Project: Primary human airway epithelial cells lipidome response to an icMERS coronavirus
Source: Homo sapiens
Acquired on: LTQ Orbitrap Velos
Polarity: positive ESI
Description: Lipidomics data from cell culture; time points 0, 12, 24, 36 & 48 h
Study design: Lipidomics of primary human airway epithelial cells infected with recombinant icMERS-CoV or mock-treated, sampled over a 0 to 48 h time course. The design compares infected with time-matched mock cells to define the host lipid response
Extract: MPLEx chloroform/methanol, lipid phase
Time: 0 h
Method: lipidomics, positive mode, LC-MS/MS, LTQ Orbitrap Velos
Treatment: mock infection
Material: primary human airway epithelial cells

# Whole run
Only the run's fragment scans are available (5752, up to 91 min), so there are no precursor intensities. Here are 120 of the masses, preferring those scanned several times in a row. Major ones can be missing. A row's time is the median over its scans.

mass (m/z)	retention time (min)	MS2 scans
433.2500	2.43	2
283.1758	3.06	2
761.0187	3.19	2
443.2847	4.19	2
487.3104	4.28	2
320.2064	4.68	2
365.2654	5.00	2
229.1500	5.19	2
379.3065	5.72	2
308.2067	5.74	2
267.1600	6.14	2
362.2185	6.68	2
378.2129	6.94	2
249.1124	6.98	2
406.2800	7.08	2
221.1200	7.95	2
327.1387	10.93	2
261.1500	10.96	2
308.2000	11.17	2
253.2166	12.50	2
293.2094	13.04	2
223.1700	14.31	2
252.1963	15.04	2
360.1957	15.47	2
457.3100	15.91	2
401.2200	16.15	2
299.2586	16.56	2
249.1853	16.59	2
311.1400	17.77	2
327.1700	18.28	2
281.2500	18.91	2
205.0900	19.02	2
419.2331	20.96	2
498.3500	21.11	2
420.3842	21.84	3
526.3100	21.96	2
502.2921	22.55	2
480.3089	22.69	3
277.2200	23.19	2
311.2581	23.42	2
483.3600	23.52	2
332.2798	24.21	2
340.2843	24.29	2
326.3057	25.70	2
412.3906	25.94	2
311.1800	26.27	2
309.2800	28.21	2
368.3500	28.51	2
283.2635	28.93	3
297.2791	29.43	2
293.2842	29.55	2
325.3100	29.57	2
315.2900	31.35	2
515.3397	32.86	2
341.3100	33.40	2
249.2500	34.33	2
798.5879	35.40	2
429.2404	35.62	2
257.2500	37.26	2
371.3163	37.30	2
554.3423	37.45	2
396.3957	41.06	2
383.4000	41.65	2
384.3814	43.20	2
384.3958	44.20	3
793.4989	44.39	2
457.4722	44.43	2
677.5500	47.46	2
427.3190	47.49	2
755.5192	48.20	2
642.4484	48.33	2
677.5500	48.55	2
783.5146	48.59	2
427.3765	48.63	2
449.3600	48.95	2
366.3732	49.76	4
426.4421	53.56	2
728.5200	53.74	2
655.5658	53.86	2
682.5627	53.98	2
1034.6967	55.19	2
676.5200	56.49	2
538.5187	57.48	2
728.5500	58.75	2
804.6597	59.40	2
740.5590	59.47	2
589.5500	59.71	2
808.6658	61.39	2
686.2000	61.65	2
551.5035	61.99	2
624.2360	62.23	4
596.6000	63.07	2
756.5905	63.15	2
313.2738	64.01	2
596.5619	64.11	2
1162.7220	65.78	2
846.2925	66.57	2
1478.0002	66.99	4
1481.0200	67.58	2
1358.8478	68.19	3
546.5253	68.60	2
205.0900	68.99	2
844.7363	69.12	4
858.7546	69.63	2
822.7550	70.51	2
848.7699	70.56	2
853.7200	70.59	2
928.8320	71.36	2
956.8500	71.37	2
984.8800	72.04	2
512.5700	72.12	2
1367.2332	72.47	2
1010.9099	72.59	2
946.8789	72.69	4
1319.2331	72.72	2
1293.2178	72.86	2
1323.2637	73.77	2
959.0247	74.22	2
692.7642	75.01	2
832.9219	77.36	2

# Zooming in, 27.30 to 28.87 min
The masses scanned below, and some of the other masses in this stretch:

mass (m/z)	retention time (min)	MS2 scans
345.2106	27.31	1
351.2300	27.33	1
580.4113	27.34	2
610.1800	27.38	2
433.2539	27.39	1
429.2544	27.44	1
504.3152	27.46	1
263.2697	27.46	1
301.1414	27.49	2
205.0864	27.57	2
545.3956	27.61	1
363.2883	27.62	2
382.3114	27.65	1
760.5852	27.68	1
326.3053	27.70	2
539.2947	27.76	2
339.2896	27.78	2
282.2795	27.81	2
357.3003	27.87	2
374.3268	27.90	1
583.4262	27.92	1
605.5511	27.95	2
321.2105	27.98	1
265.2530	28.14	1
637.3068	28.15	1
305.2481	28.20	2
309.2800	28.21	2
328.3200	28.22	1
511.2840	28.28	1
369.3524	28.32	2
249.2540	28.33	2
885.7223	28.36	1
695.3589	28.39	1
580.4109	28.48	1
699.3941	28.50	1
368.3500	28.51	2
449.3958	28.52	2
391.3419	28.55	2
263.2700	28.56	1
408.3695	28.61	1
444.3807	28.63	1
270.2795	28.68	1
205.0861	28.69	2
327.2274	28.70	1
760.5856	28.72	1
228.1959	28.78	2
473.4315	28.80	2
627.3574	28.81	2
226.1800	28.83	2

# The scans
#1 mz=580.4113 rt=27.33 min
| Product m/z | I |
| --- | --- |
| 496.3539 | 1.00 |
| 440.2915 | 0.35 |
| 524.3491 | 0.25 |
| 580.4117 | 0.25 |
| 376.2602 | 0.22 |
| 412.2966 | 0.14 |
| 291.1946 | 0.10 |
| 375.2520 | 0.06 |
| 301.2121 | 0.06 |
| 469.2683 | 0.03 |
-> Best ion formula, uncertain: C35H54N3O4+. (p = 0.61).
Peaks: 301.2121 C15H29N2O4+ | 376.2602 C21H34N3O3+ | 412.2966 C25H38N3O2+ | 440.2915 C26H38N3O3+ | 496.3539 C30H46N3O3+ (loss of C5H8O) | 524.3491 C31H46N3O4+ (loss of C4H8) | 580.4117 C35H54N3O4+ precursor

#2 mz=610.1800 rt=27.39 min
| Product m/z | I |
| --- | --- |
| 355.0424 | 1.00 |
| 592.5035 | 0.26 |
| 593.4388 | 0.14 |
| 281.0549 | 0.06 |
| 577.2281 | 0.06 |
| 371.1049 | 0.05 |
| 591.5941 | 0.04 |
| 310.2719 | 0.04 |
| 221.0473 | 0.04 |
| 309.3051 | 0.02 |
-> Reads as siloxane background ion. This scan alone may not settle the call. (p = 0.75)

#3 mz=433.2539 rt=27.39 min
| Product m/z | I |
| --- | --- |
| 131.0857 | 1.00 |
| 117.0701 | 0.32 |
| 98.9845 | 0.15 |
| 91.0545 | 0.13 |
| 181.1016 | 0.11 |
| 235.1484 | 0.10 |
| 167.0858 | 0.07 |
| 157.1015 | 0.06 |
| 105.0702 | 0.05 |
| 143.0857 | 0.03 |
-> Small ions: 157.1015 C12H13+, 131.0857 C10H11+, 117.0701 C9H9+, 105.0702 C8H9+, 91.0545 C7H7+. Ranked ion formulas (unconfirmed): C20H37N2O8+ 0.38.

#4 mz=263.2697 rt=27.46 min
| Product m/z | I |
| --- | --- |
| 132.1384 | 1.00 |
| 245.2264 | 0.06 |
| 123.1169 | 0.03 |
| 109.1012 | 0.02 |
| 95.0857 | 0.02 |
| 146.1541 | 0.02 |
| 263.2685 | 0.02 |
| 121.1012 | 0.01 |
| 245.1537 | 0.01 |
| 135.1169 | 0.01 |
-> Best ion formula, uncertain: C14H35N2O2+. (p = 0.74).
Peaks: 132.1384 C7H18NO+ | 263.2685 C14H35N2O2+ precursor

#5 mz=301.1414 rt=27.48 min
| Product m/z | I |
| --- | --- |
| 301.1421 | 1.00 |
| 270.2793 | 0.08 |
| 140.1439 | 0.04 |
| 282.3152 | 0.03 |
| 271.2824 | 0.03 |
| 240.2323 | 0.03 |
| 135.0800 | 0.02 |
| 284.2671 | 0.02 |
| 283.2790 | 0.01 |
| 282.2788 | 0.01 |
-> Ion formula C16H22NaO4+; adduct and structure open. This ion alone may not settle the call.

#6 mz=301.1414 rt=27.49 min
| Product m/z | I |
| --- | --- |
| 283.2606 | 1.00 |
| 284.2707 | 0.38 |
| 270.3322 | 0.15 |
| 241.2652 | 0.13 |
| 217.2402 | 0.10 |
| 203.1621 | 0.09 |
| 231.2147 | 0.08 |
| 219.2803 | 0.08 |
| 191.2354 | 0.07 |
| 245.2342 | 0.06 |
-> Ion formula C16H22NaO4+; adduct and structure open. This ion alone may not settle the call.

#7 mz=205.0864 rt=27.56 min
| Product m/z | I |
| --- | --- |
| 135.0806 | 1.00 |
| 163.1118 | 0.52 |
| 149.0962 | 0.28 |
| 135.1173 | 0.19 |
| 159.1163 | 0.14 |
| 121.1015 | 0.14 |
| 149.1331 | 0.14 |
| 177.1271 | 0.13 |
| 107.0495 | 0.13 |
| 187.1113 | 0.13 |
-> Best ion formula, uncertain: C12H13O3+. (p = 0.51).
Peaks: 107.0495 C7H7O+ (loss of C5H6O2) | 121.1015 C9H13+ (loss of C3O3) | 135.0806 C9H11O+ (loss of C3H2O2) | 149.0962 C10H13O+ (loss of C2O2)

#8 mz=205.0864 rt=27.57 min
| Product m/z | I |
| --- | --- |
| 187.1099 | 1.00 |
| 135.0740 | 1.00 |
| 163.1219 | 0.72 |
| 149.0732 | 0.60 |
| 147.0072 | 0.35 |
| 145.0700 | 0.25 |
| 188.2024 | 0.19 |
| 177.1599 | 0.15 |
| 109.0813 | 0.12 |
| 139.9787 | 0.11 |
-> Best ion formula, uncertain: C12H13O3+. This scan alone may not settle the call. Much of the strong signal is not assigned to this ion.

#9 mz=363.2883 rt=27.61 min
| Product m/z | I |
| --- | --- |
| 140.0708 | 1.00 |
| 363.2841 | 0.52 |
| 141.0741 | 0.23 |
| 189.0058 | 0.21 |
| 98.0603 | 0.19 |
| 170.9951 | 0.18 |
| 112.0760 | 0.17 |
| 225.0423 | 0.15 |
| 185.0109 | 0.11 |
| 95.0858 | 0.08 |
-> Small ions: 98.0603 C5H8NO+, 95.0858 C7H11+.

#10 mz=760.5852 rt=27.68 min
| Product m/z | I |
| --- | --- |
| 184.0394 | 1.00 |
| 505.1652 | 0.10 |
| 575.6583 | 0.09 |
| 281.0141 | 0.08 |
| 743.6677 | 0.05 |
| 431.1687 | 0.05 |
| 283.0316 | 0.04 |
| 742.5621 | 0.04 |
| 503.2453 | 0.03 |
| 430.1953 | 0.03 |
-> Ion formula C42H83NO8P+; adduct and structure open. (p = 0.95). Class: Glycerophospholipids.
Peaks: 184.0394 C11H6NO2+

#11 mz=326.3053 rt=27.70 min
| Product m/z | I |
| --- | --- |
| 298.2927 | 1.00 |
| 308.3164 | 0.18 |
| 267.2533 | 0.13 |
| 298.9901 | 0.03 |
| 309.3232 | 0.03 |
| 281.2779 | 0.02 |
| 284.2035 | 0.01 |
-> Ion formula C20H40NO2+; adduct and structure open. Much of the strong signal is not assigned to this ion.

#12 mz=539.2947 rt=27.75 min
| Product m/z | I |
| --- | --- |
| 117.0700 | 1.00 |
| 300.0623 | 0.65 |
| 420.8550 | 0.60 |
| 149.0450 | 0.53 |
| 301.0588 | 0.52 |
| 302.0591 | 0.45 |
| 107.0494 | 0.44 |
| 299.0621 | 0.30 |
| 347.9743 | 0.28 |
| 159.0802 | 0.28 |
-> Small ions: 117.0700 C9H9+.

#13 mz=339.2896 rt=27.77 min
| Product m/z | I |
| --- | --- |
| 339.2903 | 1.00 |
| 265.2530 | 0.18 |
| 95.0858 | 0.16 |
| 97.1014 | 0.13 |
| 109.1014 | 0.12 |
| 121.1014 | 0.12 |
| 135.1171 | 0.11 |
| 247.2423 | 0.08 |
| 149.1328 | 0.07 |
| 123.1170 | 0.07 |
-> Ion formula C21H39O3+; adduct and structure open. (p = 1.00).
Peaks: 95.0858 C7H11+ | 97.1014 C7H13+ | 109.1014 C8H13+ | 121.1014 C9H13+ | 123.1170 C9H15+ | 135.1171 C10H15+ | 149.1328 C11H17+ | 247.2423 C18H31+ (loss of C3H8O3) | 265.2530 C18H33O+ (loss of C3H6O2) | 339.2903 C21H39O3+ precursor

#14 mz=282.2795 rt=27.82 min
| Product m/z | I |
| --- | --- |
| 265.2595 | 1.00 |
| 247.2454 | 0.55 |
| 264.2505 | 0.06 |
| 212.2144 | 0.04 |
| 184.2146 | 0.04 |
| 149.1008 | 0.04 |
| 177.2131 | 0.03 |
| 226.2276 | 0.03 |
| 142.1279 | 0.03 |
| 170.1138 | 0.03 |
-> Best ion formula, uncertain: C18H36NO+. Much of the strong signal is not assigned to this ion.

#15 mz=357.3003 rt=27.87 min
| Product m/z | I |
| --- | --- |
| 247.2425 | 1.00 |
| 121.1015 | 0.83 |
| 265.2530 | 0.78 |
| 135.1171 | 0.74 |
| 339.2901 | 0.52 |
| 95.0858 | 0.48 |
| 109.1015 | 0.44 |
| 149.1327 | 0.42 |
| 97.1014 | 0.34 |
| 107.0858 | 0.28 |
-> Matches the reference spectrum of MG 18:1: C21H40O4, ion [M+H]+. Double-bond position and branching are not determined. Belongs to monoacylglycerol.
Peaks: 95.0858 C7H11+ | 97.1014 C7H13+ | 107.0858 C8H11+ | 109.1015 C8H13+ | 121.1015 C9H13+ | 135.1171 C10H15+ | 149.1327 C11H17+ | 247.2425 C18H31+ | 265.2530 C18H33O+ (loss of C3H8O3) | 339.2901 C21H39O3+ (loss of H2O)

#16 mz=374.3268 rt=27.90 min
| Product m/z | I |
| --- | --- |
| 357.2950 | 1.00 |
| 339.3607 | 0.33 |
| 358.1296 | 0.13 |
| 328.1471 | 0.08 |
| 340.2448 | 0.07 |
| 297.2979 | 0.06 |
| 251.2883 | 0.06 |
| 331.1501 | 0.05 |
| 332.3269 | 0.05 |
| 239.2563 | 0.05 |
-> Appears at about the same time as scan 15, and the two masses fit one molecule, C21H40O4, as [M+H]+ there and [M+NH4]+ here. So this ion is probably C21H44NO4+.

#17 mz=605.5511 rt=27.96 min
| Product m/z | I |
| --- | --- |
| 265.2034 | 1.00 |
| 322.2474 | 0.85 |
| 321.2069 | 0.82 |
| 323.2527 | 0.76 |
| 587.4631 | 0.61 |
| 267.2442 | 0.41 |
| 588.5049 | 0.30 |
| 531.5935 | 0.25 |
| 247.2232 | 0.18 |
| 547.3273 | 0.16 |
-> Ion formula C39H73O4+; adduct and structure open. This scan alone may not settle the call.

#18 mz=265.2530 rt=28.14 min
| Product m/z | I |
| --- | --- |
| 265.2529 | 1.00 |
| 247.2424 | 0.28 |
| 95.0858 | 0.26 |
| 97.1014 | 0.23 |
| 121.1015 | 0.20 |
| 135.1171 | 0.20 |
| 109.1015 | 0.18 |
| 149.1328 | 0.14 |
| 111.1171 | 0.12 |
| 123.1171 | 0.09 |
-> Ion formula C18H33O+; adduct and structure open. (p = 1.00). Class: Fatty Acyls.
Peaks: 95.0858 C7H11+ | 97.1014 C7H13+ | 109.1015 C8H13+ | 111.1171 C8H15+ | 121.1015 C9H13+ | 123.1171 C9H15+ | 135.1171 C10H15+ | 149.1328 C11H17+ | 247.2424 C18H31+ (loss of H2O) | 265.2529 C18H33O+ precursor

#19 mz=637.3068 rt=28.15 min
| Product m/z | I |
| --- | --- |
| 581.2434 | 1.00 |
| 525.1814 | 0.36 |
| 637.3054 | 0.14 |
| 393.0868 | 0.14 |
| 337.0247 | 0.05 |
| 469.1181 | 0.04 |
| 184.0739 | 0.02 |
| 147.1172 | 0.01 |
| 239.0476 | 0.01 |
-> Neutral losses: C4H8 to 581.2434. Ranked ion formulas (unconfirmed): C29H49O15+ 0.86. The first would be C29H48O15 as [M+H]+. Under C29H49O15+: fragment formulas: 581.2434 C25H41O15+, 525.1814 C21H33O15+, 393.0868 C11H21O15+.

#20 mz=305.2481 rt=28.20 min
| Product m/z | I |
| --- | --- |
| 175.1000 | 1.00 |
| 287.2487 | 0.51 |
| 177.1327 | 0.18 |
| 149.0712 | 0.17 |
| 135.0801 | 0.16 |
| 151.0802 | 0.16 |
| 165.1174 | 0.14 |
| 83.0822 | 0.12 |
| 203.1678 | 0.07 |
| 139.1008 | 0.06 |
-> Ion formula C20H33O2+; adduct and structure open. This scan alone may not settle the call. Much of the strong signal is not assigned to this ion.

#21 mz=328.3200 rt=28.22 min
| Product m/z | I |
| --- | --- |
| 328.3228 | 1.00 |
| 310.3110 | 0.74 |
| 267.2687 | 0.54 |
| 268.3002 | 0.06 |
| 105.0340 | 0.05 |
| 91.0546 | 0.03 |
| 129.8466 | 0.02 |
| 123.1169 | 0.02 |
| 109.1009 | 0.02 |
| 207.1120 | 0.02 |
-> C20H42NO2+; most likely C20H41NO2 as [M+H]+. No structure assigned. (p = 0.78).
Peaks: 267.2687 C18H35O+ (loss of C2H7NO) | 268.3002 C18H38N+ (loss of C2H4O2) | 310.3110 C20H40NO+ (loss of H2O) | 328.3228 C20H42NO2+ precursor
Chance of each structure for C20H41NO2 [M+H]+: N-[(2S,3R)-3-hydroxyoctadecan-2-yl]acetamide, CCCCCCCCCCCCCCCC(O)C(C)NC(C)=O 0.10 | N-(18-hydroxyoctadecyl)acetamide, CC(=O)NCCCCCCCCCCCCCCCCCCO 0.07 | NAE 18:0, CCCCCCCCCCCCCCCCCC(=O)NCCO 0.04 | something else 0.79

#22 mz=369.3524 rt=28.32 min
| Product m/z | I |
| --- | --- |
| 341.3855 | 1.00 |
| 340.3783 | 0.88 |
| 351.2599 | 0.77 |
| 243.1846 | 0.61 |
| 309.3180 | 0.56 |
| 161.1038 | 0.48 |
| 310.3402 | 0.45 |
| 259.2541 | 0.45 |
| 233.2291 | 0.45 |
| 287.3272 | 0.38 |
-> Best ion formula, uncertain: C27H45+. This scan alone may not settle the call. Much of the strong signal is not assigned to this ion.

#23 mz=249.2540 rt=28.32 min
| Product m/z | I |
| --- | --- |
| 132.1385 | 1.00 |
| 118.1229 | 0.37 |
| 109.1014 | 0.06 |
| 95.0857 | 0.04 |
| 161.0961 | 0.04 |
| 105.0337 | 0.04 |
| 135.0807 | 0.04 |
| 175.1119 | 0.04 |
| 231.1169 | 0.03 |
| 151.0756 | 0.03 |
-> Small ions: 132.1385 C7H18NO+, 118.1229 C6H16NO+.

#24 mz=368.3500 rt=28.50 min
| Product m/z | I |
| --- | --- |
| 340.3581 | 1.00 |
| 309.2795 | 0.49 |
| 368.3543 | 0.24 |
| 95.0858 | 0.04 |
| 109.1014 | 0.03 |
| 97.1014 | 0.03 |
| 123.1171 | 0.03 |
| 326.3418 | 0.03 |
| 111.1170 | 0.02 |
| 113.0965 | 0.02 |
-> Best ion formula, uncertain: C23H46NO2+. (p = 0.81).
Peaks: 95.0858 C7H11+ | 309.2795 C20H37O2+ (loss of C3H9N) | 340.3581 C22H46NO+ (loss of CO) | 368.3543 C23H46NO2+ precursor

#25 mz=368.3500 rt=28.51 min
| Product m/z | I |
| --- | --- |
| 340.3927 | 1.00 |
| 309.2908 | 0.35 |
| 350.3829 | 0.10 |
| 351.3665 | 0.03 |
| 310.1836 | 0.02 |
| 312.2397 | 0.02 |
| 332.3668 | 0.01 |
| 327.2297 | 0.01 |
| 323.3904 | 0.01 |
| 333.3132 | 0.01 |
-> Best ion formula, uncertain: C23H46NO2+. This scan alone may not settle the call. Much of the strong signal is not assigned to this ion.

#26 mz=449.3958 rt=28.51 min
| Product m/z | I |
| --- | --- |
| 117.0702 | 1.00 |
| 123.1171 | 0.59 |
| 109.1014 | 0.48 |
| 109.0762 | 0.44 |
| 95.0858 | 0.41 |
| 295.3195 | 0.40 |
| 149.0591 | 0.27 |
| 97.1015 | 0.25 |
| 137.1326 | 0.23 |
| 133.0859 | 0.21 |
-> Small ions: 137.1326 C10H17+, 123.1171 C9H15+, 117.0702 C9H9+, 109.1014 C8H13+, 109.0762 C6H9N2+, 97.1015 C7H13+, 95.0858 C7H11+.

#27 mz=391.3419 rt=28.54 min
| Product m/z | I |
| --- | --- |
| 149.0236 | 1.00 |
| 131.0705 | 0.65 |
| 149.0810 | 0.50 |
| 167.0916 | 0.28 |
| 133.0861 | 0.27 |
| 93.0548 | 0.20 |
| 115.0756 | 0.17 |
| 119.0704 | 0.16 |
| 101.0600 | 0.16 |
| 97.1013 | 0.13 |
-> C22H47O5+; most likely C22H46O5 as [M+H]+. No structure assigned. (p = 0.97).
Peaks: 93.0548 C3H9O3+ | 97.1013 C7H13+ | 101.0600 C5H9O2+ | 115.0756 C6H11O2+ | 119.0704 C5H11O3+ | 131.0705 C6H11O3+ | 149.0810 C6H13O4+ | 167.0916 C6H15O5+
Chance of each structure for C22H46O5 [M+H]+: CC(C)CCCC(C)CCCC(C)CCCOCC(O)COCC(O)CO 0.26 | 3-(3-hexadecoxy-2-hydroxypropoxy)propane-1,2-diol, CCCCCCCCCCCCCCCCOCC(O)COCC(O)CO 0.14 | something else 0.60

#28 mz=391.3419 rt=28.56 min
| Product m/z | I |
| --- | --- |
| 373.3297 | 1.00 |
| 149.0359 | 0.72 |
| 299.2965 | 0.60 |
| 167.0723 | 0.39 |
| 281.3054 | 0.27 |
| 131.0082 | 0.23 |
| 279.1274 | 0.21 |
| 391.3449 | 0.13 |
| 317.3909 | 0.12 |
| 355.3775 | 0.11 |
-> Ion formula C22H47O5+; adduct and structure open. This scan alone may not settle the call.

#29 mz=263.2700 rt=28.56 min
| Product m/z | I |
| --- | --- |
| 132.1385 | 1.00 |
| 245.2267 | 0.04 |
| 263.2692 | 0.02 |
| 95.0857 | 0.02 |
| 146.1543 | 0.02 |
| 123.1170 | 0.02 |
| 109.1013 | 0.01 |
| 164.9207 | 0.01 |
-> Best ion formula, uncertain: C14H35N2O2+. (p = 0.74).
Peaks: 132.1385 C7H18NO+ | 263.2692 C14H35N2O2+ precursor

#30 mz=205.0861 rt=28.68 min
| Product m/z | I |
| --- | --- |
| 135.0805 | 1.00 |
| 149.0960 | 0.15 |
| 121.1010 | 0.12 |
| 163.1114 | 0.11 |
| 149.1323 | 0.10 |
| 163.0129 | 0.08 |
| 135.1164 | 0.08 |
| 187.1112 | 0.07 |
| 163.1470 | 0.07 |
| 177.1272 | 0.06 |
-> Best ion formula, uncertain: C12H13O3+. (p = 0.71).
Peaks: 121.1010 C9H13+ (loss of C3O3) | 135.0805 C9H11O+ (loss of C3H2O2) | 149.0960 C10H13O+ (loss of C2O2)

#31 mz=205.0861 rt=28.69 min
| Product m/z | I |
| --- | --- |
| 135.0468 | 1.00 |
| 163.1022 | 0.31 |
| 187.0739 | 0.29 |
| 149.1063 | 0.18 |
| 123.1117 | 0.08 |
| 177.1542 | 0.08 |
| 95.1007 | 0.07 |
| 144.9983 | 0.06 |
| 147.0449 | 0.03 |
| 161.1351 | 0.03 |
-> Best ion formula, uncertain: C12H13O3+. This scan alone may not settle the call. Much of the strong signal is not assigned to this ion.

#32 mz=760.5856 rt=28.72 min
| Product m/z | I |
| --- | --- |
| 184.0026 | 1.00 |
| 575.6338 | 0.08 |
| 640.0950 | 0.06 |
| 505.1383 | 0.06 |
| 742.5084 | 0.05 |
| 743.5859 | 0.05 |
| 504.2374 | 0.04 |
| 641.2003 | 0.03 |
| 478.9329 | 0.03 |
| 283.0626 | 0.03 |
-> Best ion formula, uncertain: C42H83NO8P+.

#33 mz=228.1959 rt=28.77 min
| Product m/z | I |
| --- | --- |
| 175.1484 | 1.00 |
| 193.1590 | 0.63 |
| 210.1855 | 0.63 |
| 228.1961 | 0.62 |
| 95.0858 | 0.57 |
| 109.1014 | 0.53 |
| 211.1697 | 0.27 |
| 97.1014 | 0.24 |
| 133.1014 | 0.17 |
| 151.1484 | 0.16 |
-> Ion formula C13H26NO2+; adduct and structure open. (p = 1.00). Class: Fatty Acyls.
Peaks: 95.0858 C7H11+ | 97.1014 C7H13+ | 109.1014 C8H13+ | 133.1014 C10H13+ | 151.1484 C11H19+ (loss of C2H7NO2) | 175.1484 C13H19+ (loss of 2 H2O + NH3) | 193.1590 C13H21O+ (loss of H2O + NH3) | 210.1855 C13H24NO+ (loss of H2O) | 211.1697 C13H23O2+ (loss of NH3) | 228.1961 C13H26NO2+ precursor

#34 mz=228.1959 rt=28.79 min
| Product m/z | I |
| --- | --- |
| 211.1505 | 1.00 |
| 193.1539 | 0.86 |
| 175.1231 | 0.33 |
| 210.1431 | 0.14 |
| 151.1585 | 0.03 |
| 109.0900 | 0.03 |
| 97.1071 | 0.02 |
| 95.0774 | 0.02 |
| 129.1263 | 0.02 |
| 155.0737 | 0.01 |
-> Ion formula C13H26NO2+; adduct and structure open. This scan alone may not settle the call. Much of the strong signal is not assigned to this ion.

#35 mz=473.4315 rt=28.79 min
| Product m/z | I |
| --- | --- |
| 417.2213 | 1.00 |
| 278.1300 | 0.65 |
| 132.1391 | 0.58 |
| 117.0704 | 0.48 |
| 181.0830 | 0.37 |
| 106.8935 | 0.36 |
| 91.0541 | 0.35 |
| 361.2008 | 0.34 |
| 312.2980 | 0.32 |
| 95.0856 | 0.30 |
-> Small ions: 132.1391 C7H18NO+, 117.0704 C9H9+, 95.0856 C7H11+, 91.0541 C7H7+. Commonly read as 91.0541 (benzyl or tropylium), though other structures fit.

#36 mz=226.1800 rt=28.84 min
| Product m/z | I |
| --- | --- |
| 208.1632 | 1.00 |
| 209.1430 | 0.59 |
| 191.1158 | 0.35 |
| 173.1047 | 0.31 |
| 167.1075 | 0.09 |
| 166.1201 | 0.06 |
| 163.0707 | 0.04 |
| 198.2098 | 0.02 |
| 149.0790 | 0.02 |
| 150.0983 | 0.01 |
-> Ion formula C13H24NO2+; adduct and structure open. This scan alone may not settle the call. Much of the strong signal is not assigned to this ion.

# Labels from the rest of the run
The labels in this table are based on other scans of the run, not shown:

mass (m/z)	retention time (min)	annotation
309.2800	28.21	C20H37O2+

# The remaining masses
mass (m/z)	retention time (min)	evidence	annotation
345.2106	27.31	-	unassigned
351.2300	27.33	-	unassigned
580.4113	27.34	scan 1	tentatively C35H54N3O4+
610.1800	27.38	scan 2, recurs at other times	probably a siloxane background ion (perhaps background, or a peak's tail)
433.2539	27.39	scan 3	unassigned
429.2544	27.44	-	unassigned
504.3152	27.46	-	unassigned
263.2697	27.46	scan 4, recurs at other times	tentatively C14H35N2O2+ (perhaps background, or a peak's tail)
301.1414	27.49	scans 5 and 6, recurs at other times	probably C16H22NaO4+ (perhaps background, or a peak's tail)
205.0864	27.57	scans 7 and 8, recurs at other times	tentatively C12H13O3+ (perhaps background, or a peak's tail)
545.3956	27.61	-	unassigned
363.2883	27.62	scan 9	unassigned
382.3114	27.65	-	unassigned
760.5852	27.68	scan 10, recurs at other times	C42H83NO8P+ (perhaps background, or a peak's tail)
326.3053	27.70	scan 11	probably C20H40NO2+ (the spectrum may be mixed)
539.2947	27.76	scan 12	unassigned
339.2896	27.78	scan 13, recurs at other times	C21H39O3+ (perhaps background, or a peak's tail)
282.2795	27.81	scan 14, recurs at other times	tentatively C18H36NO+ (the spectrum may be mixed) (perhaps background, or a peak's tail)
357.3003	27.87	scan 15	putatively MG 18:1, C21H40O4 [M+H]+
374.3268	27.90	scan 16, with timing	probably [M+NH4]+ of the molecule that gives 357.3003 (putatively MG 18:1)
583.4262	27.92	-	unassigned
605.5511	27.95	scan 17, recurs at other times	probably C39H73O4+ (perhaps background, or a peak's tail)
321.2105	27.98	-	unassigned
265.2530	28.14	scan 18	C18H33O+
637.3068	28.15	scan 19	unassigned
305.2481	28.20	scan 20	probably C20H33O2+ (the spectrum may be mixed)
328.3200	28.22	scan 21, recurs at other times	probably C20H41NO2 [M+H]+ (perhaps background, or a peak's tail)
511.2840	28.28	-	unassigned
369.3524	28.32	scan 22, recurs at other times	tentatively C27H45+ (the spectrum may be mixed) (perhaps background, or a peak's tail)
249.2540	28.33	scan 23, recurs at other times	unassigned (perhaps background, or a peak's tail)
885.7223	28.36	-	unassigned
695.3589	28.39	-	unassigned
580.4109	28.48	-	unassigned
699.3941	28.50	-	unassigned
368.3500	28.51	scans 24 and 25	tentatively C23H46NO2+
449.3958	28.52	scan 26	unassigned
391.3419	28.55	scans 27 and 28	probably C22H46O5 [M+H]+
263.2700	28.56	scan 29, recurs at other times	tentatively C14H35N2O2+ (perhaps background, or a peak's tail)
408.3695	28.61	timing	probably [M+NH4]+ of the molecule that gives 391.3419 (C22H46O5)
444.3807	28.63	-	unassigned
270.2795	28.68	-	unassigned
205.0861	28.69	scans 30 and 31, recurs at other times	tentatively C12H13O3+ (perhaps background, or a peak's tail)
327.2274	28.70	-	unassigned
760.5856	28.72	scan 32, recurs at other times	tentatively C42H83NO8P+ (perhaps background, or a peak's tail)
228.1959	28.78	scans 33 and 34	C13H26NO2+
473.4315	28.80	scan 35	unassigned
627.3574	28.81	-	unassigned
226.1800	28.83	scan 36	probably C13H24NO2+ (the spectrum may be mixed)

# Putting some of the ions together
- At 27.87 min, 2 masses probably come from one molecule, putatively MG 18:1 (C21H40O4): 357.3003 [M+H]+ and 374.3268 [M+NH4]+.
- At 28.55 min, 2 masses probably come from one molecule, C22H46O5: 391.3419 [M+H]+ and 408.3695 [M+NH4]+.